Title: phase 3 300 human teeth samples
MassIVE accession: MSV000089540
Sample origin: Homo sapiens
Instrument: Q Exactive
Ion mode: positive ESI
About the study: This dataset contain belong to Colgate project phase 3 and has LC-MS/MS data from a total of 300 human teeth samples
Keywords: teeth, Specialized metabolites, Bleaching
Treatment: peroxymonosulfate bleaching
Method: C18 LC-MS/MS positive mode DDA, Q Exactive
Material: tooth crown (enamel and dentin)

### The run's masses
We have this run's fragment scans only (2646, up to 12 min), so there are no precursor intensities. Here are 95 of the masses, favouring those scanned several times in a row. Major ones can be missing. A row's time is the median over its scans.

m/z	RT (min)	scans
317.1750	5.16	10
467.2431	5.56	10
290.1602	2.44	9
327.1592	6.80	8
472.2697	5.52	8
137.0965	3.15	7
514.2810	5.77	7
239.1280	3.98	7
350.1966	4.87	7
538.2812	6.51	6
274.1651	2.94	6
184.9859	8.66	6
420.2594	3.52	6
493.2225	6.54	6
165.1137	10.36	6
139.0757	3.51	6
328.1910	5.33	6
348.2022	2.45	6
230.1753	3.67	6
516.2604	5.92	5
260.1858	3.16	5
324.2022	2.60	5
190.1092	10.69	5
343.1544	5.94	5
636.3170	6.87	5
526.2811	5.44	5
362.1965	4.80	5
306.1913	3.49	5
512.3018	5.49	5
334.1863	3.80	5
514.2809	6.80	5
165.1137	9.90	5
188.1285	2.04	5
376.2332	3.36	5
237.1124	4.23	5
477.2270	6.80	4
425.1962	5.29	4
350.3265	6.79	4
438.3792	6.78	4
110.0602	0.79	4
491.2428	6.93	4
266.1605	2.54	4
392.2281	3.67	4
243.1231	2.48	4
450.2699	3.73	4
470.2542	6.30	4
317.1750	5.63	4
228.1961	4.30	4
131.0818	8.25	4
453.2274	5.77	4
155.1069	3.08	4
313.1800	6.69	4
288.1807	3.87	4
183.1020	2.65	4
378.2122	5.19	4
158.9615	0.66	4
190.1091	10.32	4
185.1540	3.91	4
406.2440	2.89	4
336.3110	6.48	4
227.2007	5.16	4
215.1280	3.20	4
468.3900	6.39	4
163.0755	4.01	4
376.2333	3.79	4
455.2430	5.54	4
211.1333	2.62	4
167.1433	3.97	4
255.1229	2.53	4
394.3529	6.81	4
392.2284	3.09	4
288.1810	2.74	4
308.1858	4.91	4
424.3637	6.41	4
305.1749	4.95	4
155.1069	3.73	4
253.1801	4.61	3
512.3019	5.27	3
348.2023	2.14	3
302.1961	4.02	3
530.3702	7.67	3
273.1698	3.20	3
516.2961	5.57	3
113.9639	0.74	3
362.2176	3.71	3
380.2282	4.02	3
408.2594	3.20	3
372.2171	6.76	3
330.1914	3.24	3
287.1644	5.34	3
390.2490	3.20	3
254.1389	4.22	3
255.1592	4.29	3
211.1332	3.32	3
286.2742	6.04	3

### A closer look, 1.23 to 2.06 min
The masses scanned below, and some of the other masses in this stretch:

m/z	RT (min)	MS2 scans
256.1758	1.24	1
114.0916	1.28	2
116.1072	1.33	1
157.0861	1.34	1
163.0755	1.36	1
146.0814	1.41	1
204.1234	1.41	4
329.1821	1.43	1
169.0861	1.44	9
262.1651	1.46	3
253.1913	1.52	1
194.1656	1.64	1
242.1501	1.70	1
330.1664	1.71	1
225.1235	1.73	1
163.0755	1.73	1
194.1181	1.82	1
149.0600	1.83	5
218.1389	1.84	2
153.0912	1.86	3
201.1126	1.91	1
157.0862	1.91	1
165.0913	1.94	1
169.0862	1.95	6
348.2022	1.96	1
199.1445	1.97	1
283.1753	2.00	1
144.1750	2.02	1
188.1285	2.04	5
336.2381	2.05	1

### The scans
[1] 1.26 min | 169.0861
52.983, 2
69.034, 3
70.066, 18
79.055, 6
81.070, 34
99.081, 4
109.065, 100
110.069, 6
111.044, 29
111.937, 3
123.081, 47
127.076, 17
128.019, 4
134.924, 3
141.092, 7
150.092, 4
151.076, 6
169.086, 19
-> Level 4: C9H13O3+.
Fragment ions:
  m/z 79.055 C6H7+ (C3H6O3 lost)
  m/z 81.070 C6H9+ (C3H4O3 lost)
  m/z 99.081 C6H11O+ (C3H2O2 lost)
  m/z 109.065 C7H9O+ (C2H4O2 lost)
  m/z 111.044 C6H7O2+ (C3H6O lost)
  m/z 127.076 C7H11O2+ (C2H2O lost)
  m/z 141.092 C8H13O2+ (CO lost)
  m/z 151.076 C9H11O2+ (H2O lost)
  m/z 169.086 C9H13O3+ (precursor)

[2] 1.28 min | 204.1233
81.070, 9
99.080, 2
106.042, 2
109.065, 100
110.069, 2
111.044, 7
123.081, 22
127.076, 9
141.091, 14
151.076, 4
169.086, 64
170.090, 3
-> Composition C9H18NO4+; not identified further. (p = 1.00). Class: Lactones.
Fragment ions:
  m/z 81.070 C6H9+
  m/z 109.065 C7H9O+
  m/z 111.044 C6H7O2+
  m/z 127.076 C7H11O2+ (C2H7NO2 lost)
  m/z 141.091 C8H13O2+ (CH5NO2 lost)
  m/z 169.086 C9H13O3+ (H2O + NH3 lost)

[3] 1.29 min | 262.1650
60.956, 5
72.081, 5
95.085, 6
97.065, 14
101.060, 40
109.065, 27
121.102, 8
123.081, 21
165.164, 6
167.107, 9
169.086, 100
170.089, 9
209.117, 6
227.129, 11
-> Composition C12H24NO5+; not identified further. (p = 1.00).
Fragment ions:
  m/z 95.085 C7H11+
  m/z 97.065 C6H9O+
  m/z 101.060 C5H9O2+
  m/z 109.065 C7H9O+
  m/z 121.102 C9H13+
  m/z 167.107 C10H15O2+
  m/z 169.086 C9H13O3+
  m/z 227.129 C12H19O4+ (H2O + NH3 lost)

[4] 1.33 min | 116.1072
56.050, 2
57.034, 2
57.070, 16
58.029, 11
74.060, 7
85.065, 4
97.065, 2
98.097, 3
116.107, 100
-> Composition C6H14NO+; not identified further. (p = 1.00).
Fragment ions:
  m/z 56.050 C3H6N+ (C3H8O lost)
  m/z 57.034 C3H5O+ (C3H9N lost)
  m/z 57.070 C4H9+ (C2H5NO lost)
  m/z 58.029 C2H4NO+ (C4H10 lost)
  m/z 74.060 C3H8NO+ (C3H6 lost)
  m/z 85.065 C5H9O+ (CH5N lost)
  m/z 98.097 C6H12N+ (H2O lost)
  m/z 116.107 C6H14NO+ (precursor)

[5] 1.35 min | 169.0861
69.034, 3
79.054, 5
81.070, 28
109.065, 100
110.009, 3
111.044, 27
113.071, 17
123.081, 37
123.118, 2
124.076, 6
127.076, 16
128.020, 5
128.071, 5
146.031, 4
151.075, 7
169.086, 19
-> Composition C9H13O3+; not identified further. (p = 1.00).
Fragment ions:
  m/z 79.054 C6H7+ (C3H6O3 lost)
  m/z 81.070 C6H9+ (C3H4O3 lost)
  m/z 109.065 C7H9O+ (C2H4O2 lost)
  m/z 111.044 C6H7O2+ (C3H6O lost)
  m/z 127.076 C7H11O2+ (C2H2O lost)
  m/z 151.075 C9H11O2+ (H2O lost)
  m/z 169.086 C9H13O3+ (precursor)

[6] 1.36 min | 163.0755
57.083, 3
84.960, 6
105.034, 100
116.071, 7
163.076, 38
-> C10H11O2+; most likely C10H10O2 as [M+H]+. No structure assigned. (p = 0.91).
Fragment ions:
  m/z 105.034 C7H5O+ (C3H6O lost)
  m/z 163.076 C10H11O2+ (precursor)
Chance of each structure for C10H10O2 [M+H]+:
  Allyl benzoate, C=CCOC(=O)c1ccccc1 25%
  Benzoylacetone, CC(=O)CC(=O)c1ccccc1 6%
  1-(7-methoxycyclohepta-1,3,4,6-tetraen-1-yl)ethanone, COC1=CC=C=CC=C1C(C)=O 4%
  not listed 65%

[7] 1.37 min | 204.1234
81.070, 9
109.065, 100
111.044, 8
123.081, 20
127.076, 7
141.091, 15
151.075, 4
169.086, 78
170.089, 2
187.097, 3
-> Composition C9H18NO4+; not identified further. (p = 1.00).
Fragment ions:
  m/z 81.070 C6H9+
  m/z 109.065 C7H9O+
  m/z 111.044 C6H7O2+
  m/z 127.076 C7H11O2+ (C2H7NO2 lost)
  m/z 141.091 C8H13O2+ (CH5NO2 lost)
  m/z 151.075 C9H11O2+ (2 H2O + NH3 lost)
  m/z 169.086 C9H13O3+ (H2O + NH3 lost)

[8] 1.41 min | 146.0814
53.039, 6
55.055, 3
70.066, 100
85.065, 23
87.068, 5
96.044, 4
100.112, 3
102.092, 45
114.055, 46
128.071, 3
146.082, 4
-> C6H12NO3+; most likely C6H11NO3 as [M+H]+. No structure assigned. (p = 0.90).
Fragment ions:
  m/z 53.039 C4H5+ (C2H7NO3 lost)
  m/z 70.066 C4H8N+ (C2H4O3 lost)
  m/z 85.065 C5H9O+ (CH3NO2 lost)
  m/z 102.092 C5H12NO+ (CO2 lost)
  m/z 114.055 C5H8NO2+ (CH4O lost)
  m/z 146.082 C6H12NO3+ (precursor)

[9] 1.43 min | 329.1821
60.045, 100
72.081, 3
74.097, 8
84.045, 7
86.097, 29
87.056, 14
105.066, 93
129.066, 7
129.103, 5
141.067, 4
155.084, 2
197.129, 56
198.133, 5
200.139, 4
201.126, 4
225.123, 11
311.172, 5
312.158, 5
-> C14H25N4O5+; most likely C14H24N4O5 as [M+H]+. No structure assigned. (p = 0.89).
Fragment ions:
  m/z 60.045 C2H6NO+
  m/z 74.097 C4H12N+
  m/z 84.045 C4H6NO+
  m/z 86.097 C5H12N+
  m/z 87.056 C3H7N2O+
  m/z 105.066 C3H9N2O2+
  m/z 129.066 C5H9N2O2+
  m/z 129.103 C6H13N2O+
  m/z 197.129 C10H17N2O2+
  m/z 200.139 C9H18N3O2+
  m/z 225.123 C11H17N2O3+
  m/z 311.172 C14H23N4O4+ (H2O lost)
Chance of each structure for C14H24N4O5 [M+H]+:
  CC(C)CC(NC(=O)C1CCC(=O)N1)C(=O)NC(CO)C(N)=O (in silico) 10%
  not listed 90%

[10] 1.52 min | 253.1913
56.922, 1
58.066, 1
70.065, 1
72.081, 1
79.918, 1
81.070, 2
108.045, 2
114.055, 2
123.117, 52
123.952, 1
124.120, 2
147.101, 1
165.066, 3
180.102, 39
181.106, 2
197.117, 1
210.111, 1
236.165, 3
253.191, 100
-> C14H25N2O2+; most likely C14H24N2O2 as [M+H]+. No structure assigned. (p = 0.88).
Fragment ions:
  m/z 114.055 C5H8NO2+
  m/z 123.117 C9H15+
  m/z 180.102 C10H14NO2+ (C4H11N lost)
  m/z 236.165 C14H22NO2+ (NH3 lost)
  m/z 253.191 C14H25N2O2+ (precursor)
Chance of each structure for C14H24N2O2 [M+H]+:
  1-(2,2,6,6-tetramethylpiperidin-4-yl)piperidine-2,6-dione, CC1(C)CC(N2C(=O)CCCC2=O)CC(C)(C)N1 13%
  CC1CC(=O)N(C2CC(C)(C)NC(C)(C)C2)C1=O 12%
  not listed 75%

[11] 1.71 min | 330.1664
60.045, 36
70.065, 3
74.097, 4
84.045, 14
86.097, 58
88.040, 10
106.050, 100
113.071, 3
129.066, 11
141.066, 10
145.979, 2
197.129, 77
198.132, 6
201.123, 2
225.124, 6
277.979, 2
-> Composition C14H24N3O6+; not identified further. (p = 1.00).
Fragment ions:
  m/z 60.045 C2H6NO+
  m/z 84.045 C4H6NO+
  m/z 86.097 C5H12N+
  m/z 88.040 C3H6NO2+
  m/z 106.050 C3H8NO3+
  m/z 129.066 C5H9N2O2+
  m/z 141.066 C6H9N2O2+
  m/z 197.129 C10H17N2O2+
  m/z 225.124 C11H17N2O3+
Chance of each structure:
  Glu-Leu-Ser, CC(C)CC(NC(=O)C(N)CCC(=O)O)C(=O)NC(CO)C(=O)O as [M+H-H2O]+ 12%
  CC(C)CC(NC(=O)C1CCC(=O)N1)C(=O)NC(CO)C(=O)O as [M+H]+ (in silico) 7%
  Glu-Ile-Ser, CCC(C)C(NC(=O)C(N)CCC(=O)O)C(=O)NC(CO)C(=O)O as [M+H-H2O]+ 4%
  not listed 77%

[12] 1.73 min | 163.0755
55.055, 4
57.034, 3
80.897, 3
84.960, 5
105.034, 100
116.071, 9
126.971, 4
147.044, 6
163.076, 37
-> Composition C10H11O2+; not identified further. (p = 1.00).
Fragment ions:
  m/z 105.034 C7H5O+ (C3H6O lost)
  m/z 147.044 C9H7O2+ (CH4 lost)
  m/z 163.076 C10H11O2+ (precursor)
Chance of each structure for C10H10O2 [M+H]+:
  Benzoylacetone, CC(=O)CC(=O)c1ccccc1 48%
  Allyl benzoate, C=CCOC(=O)c1ccccc1 10%
  not listed 42%

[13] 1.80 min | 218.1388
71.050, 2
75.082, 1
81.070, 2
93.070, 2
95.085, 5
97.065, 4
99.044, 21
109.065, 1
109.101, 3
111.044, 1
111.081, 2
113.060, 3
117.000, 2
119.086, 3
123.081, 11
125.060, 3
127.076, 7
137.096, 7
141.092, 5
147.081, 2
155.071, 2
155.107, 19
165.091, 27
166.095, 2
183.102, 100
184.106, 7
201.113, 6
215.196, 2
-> C10H20NO4+; most likely C10H16O4 as [M+NH4]+. No structure assigned. (p = 0.99).
Fragment ions:
  m/z 95.085 C7H11+
  m/z 97.065 C6H9O+
  m/z 99.044 C5H7O2+
  m/z 127.076 C7H11O2+ (C3H9NO2 lost)
  m/z 137.096 C9H13O+
  m/z 141.092 C8H13O2+ (C2H7NO2 lost)
  m/z 155.107 C9H15O2+ (CH5NO2 lost)
  m/z 165.091 C10H13O2+ (2 H2O + NH3 lost)
  m/z 183.102 C10H15O3+ (H2O + NH3 lost)
  m/z 201.113 C10H17O4+ (NH3 lost)
Chance of each structure for C10H16O4 [M+NH4]+:
  6,9-dioxo-decanoic acid, CC(=O)CCC(=O)CCCCC(=O)O 18%
  not listed 82%

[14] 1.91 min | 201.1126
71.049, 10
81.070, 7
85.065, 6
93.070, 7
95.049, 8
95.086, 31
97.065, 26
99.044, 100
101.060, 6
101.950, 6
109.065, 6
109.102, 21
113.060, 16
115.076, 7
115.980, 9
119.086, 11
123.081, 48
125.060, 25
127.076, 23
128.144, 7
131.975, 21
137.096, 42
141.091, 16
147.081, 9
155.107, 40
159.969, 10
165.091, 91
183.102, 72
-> Appears at about the same time as scan 13, and together they fit one molecule, C10H16O4, as [M+NH4]+ there and [M+H]+ here. The ion is then C10H17O4+.
Fragment ions:
  m/z 71.049 C4H7O+
  m/z 81.070 C6H9+
  m/z 85.065 C5H9O+
  m/z 93.070 C7H9+
  m/z 95.049 C6H7O+
  m/z 95.086 C7H11+
  m/z 97.065 C6H9O+
  m/z 99.044 C5H7O2+
  m/z 101.060 C5H9O2+
  m/z 109.065 C7H9O+ (C3H8O3 lost)
  m/z 109.102 C8H13+ (C2H4O4 lost)
  m/z 113.060 C6H9O2+ (C4H8O2 lost)
  m/z 115.076 C6H11O2+ (C4H6O2 lost)
  m/z 119.086 C9H11+
  m/z 125.060 C7H9O2+ (C3H8O2 lost)
  m/z 127.076 C7H11O2+ (C3H6O2 lost)
  m/z 137.096 C9H13O+ (CH2O2 + H2O lost)
  m/z 141.091 C8H13O2+ (C2H4O2 lost)
  m/z 147.081 C10H11O+ (3 H2O lost)
  m/z 155.107 C9H15O2+ (CH2O2 lost)
  m/z 165.091 C10H13O2+ (2 H2O lost)
  m/z 183.102 C10H15O3+ (H2O lost)

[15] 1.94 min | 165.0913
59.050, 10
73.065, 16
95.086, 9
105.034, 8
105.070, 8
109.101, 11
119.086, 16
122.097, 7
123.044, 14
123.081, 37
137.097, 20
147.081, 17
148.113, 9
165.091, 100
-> Composition C10H13O2+; not identified further. May be an in-source fragment. (p = 1.00).
Fragment ions:
  m/z 59.050 C3H7O+
  m/z 73.065 C4H9O+ (C6H4O lost)
  m/z 95.086 C7H11+ (C3H2O2 lost)
  m/z 105.034 C7H5O+ (C3H8O lost)
  m/z 105.070 C8H9+ (C2H4O2 lost)
  m/z 109.101 C8H13+ (C2O2 lost)
  m/z 119.086 C9H11+ (CH2O2 lost)
  m/z 123.044 C7H7O2+ (C3H6 lost)
  m/z 137.097 C9H13O+ (CO lost)
  m/z 147.081 C10H11O+ (H2O lost)
  m/z 165.091 C10H13O2+ (precursor)

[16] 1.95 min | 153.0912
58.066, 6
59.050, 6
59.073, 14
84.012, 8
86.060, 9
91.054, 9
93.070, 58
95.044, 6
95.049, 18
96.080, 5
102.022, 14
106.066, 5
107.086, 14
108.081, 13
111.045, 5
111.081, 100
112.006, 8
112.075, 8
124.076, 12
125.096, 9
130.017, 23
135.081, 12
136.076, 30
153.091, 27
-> Composition C9H13O2+; not identified further. (p = 0.99).
Fragment ions:
  m/z 59.050 C3H7O+ (C6H6O lost)
  m/z 91.054 C7H7+ (C2H6O2 lost)
  m/z 93.070 C7H9+ (C2H4O2 lost)
  m/z 95.049 C6H7O+ (C3H6O lost)
  m/z 107.086 C8H11+ (CH2O2 lost)
  m/z 111.045 C6H7O2+ (C3H6 lost)
  m/z 111.081 C7H11O+ (C2H2O lost)
  m/z 125.096 C8H13O+ (CO lost)
  m/z 135.081 C9H11O+ (H2O lost)
  m/z 153.091 C9H13O2+ (precursor)

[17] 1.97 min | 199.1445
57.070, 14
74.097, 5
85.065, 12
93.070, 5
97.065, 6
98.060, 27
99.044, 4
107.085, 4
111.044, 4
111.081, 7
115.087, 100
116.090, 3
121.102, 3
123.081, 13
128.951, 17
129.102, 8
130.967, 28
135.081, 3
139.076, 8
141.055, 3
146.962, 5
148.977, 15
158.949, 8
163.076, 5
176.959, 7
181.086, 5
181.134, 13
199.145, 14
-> C10H19N2O2+; most likely C10H18N2O2 as [M+H]+. No structure assigned. (p = 0.83).
Fragment ions:
  m/z 57.070 C4H9+
  m/z 74.097 C4H12N+
  m/z 85.065 C5H9O+
  m/z 93.070 C7H9+
  m/z 97.065 C6H9O+
  m/z 98.060 C5H8NO+
  m/z 111.081 C7H11O+ (C3H8N2O lost)
  m/z 115.087 C5H11N2O+ (C5H8O lost)
  m/z 129.102 C6H13N2O+ (C4H6O lost)
  m/z 139.076 C8H11O2+ (C2H8N2 lost)
  m/z 181.134 C10H17N2O+ (H2O lost)
  m/z 199.145 C10H19N2O2+ (precursor)
Chance of each structure for C10H18N2O2 [M+H]+:
  3-methyl-N-(2-oxopiperidin-3-yl)butanamide, CC(C)CC(=O)NC1CCCNC1=O 24%
  CCCCC(=O)NC1CCCNC1=O (in silico) 4%
  not listed 72%

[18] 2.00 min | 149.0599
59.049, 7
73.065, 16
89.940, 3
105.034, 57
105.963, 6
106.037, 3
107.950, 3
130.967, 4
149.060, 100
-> Composition C9H9O2+; not identified further. (p = 0.98).
Fragment ions:
  m/z 105.034 C7H5O+ (C2H4O lost)
  m/z 149.060 C9H9O2+ (precursor)
Chance of each structure:
  2-Hydroxyethyl benzoate, O=C(OCCO)c1ccccc1 as [M+H-H2O]+ 22%
  Vinyl benzoate, C=COC(=O)c1ccccc1 as [M+H]+ 5%
  Cinnamic acid, O=C(O)C=Cc1ccccc1 as [M+H]+ 4%
  not listed 69%

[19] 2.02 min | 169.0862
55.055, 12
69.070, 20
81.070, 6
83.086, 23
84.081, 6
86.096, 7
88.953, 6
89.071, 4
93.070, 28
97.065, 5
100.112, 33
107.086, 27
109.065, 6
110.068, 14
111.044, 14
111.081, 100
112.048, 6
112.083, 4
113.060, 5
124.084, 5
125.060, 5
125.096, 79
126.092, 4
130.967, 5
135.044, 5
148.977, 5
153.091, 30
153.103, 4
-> Composition C9H13O3+; not identified further. (p = 1.00).
Fragment ions:
  m/z 55.055 C4H7+
  m/z 69.070 C5H9+
  m/z 81.070 C6H9+ (C3H4O3 lost)
  m/z 83.086 C6H11+ (C3H2O3 lost)
  m/z 93.070 C7H9+ (C2H4O3 lost)
  m/z 97.065 C6H9O+ (C3H4O2 lost)
  m/z 107.086 C8H11+ (CH2O3 lost)
  m/z 109.065 C7H9O+ (C2H4O2 lost)
  m/z 111.044 C6H7O2+ (C3H6O lost)
  m/z 111.081 C7H11O+ (C2H2O2 lost)
  m/z 113.060 C6H9O2+ (C3H4O lost)
  m/z 125.060 C7H9O2+ (C2H4O lost)
  m/z 125.096 C8H13O+ (CO2 lost)
  m/z 135.044 C8H7O2+

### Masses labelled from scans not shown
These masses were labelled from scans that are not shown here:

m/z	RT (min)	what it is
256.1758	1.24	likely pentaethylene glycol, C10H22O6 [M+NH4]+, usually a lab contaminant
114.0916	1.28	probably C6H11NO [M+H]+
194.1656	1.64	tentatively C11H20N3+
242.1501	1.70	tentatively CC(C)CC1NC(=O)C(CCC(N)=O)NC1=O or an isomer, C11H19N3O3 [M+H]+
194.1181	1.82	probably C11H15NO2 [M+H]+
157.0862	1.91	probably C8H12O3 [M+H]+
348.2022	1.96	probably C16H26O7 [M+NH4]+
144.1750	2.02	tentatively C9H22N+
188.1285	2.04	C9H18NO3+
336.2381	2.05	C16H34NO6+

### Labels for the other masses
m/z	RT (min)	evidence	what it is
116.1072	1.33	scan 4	C6H14NO+
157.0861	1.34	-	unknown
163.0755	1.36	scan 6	probably C10H10O2 [M+H]+
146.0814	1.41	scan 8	probably C6H11NO3 [M+H]+
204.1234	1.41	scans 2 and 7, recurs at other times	C9H18NO4+ (perhaps background, or a peak's tail)
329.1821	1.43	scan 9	probably C14H24N4O5 [M+H]+
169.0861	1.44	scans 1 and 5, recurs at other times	C9H13O3+ (perhaps background, or a peak's tail)
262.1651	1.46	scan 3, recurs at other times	C12H24NO5+ (perhaps background, or a peak's tail)
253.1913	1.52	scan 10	probably C14H24N2O2 [M+H]+
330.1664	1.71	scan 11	C14H24N3O6+
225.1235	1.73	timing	probably [M+H-NH3]+ of the molecule that gives 242.1501 (tentatively CC(C)CC1NC(=O)C(CCC(N)=O)NC1=O or an isomer)
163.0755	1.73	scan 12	C10H11O2+
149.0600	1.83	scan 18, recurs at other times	C9H9O2+ (perhaps background, or a peak's tail)
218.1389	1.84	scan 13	probably C10H16O4 [M+NH4]+
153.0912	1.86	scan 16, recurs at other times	C9H13O2+ (perhaps background, or a peak's tail)
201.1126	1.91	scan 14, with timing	probably [M+H]+ of the molecule that gives 218.1389 (C10H16O4)
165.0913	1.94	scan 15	C10H13O2+
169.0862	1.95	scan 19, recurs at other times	C9H13O3+ (perhaps background, or a peak's tail)
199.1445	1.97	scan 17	probably C10H18N2O2 [M+H]+
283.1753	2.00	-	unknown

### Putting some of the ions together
- At 1.70 min, 2 masses probably come from one molecule, tentatively CC(C)CC1NC(=O)C(CCC(N)=O)NC1=O or an isomer (C11H19N3O3): 242.1501 [M+H]+ and 225.1235 [M+H-NH3]+.
- At 1.84 min, 2 masses probably come from one molecule, C10H16O4: 218.1389 [M+NH4]+ and 201.1126 [M+H]+.